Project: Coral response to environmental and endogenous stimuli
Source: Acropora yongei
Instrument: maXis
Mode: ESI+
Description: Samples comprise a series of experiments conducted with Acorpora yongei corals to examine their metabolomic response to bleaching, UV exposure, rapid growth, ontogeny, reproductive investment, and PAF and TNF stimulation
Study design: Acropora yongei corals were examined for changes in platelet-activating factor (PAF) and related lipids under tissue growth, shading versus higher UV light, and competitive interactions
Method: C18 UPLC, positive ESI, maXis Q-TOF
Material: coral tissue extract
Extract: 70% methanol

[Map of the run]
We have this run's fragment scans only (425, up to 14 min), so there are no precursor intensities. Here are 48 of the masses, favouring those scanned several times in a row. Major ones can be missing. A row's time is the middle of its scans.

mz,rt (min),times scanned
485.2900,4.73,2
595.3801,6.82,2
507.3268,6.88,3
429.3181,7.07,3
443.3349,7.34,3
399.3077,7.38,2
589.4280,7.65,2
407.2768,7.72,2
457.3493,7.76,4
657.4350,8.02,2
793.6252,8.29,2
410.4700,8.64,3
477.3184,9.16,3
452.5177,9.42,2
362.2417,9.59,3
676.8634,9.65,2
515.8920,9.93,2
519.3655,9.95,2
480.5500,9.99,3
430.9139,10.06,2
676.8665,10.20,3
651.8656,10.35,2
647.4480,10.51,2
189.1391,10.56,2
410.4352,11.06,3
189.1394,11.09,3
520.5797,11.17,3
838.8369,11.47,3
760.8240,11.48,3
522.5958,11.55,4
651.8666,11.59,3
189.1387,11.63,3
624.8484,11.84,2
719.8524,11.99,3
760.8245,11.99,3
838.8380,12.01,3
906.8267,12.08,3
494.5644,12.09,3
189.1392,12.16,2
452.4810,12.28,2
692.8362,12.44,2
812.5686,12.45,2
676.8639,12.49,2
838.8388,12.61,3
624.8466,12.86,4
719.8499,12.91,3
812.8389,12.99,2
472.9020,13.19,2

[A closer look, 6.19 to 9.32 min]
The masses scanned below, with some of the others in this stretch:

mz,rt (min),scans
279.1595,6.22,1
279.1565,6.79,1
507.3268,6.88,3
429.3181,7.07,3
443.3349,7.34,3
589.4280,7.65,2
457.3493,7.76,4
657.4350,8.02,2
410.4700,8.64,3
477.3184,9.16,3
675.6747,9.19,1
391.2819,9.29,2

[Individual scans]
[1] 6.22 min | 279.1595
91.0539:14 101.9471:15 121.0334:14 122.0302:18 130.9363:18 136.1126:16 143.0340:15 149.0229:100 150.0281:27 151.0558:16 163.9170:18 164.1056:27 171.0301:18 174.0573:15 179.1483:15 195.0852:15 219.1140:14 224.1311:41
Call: Best ion formula, uncertain: C16H23O4+. Some main peaks are unassigned, so the spectrum may be mixed.

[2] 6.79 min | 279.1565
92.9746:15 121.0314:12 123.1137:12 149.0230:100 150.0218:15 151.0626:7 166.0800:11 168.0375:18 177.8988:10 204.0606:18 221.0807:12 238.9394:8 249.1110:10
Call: Tentatively Dibutyl phthalate, CCCCOC(=O)c1ccccc1C(=O)OCCCC or a related isomer (C16H22O4, [M+H]+). Class: Benzene and substituted derivatives.
Candidates for C16H22O4 [M+H]+, with the chance of each:
Dibutyl phthalate, CCCCOC(=O)c1ccccc1C(=O)OCCCC (0.19)
other (0.81)
Assigned peaks:
249.1110: C14H17O4+ (C2H6 lost)
221.0807: C12H13O4+ (C4H10 lost)
149.0230: C8H5O3+ (C8H18O lost)

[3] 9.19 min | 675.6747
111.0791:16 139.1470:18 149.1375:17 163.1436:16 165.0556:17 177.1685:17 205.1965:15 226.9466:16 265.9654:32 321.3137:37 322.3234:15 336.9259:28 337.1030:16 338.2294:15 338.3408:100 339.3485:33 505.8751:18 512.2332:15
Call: Composition C44H87N2O2+; not identified further. This scan alone may not settle the call.

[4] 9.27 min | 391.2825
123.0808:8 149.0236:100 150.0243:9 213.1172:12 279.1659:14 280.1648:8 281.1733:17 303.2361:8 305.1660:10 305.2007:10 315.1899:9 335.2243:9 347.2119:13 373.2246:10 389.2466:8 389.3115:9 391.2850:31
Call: Ion C24H39O4+, likely [M+H]+ of C24H38O4; structure open. Class: Benzene and substituted derivatives. This scan alone may not settle the call.
Assigned peaks:
391.2850: precursor
335.2243: C20H31O4+ (C4H8 lost)
281.1733: C16H25O4+ (C8H14 lost)
149.0236: C8H5O3+
123.0808: C8H11O+

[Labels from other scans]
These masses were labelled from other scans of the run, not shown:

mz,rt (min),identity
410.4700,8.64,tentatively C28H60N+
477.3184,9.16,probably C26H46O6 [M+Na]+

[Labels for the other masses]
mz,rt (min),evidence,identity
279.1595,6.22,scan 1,tentatively C16H23O4+ (the spectrum may be mixed)
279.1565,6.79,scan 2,"tentatively Dibutyl phthalate or an isomer, C16H22O4 [M+H]+, usually a lab contaminant"
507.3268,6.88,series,"likely a PEG-type polymer or detergent, in a series with steps of C2H4O"
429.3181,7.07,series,"likely a PEG-type polymer or detergent, in a series with steps of C2H4O"
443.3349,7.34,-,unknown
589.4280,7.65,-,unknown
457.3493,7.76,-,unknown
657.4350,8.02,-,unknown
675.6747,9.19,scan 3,probably C44H87N2O2+
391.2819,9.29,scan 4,probably C24H38O4 [M+H]+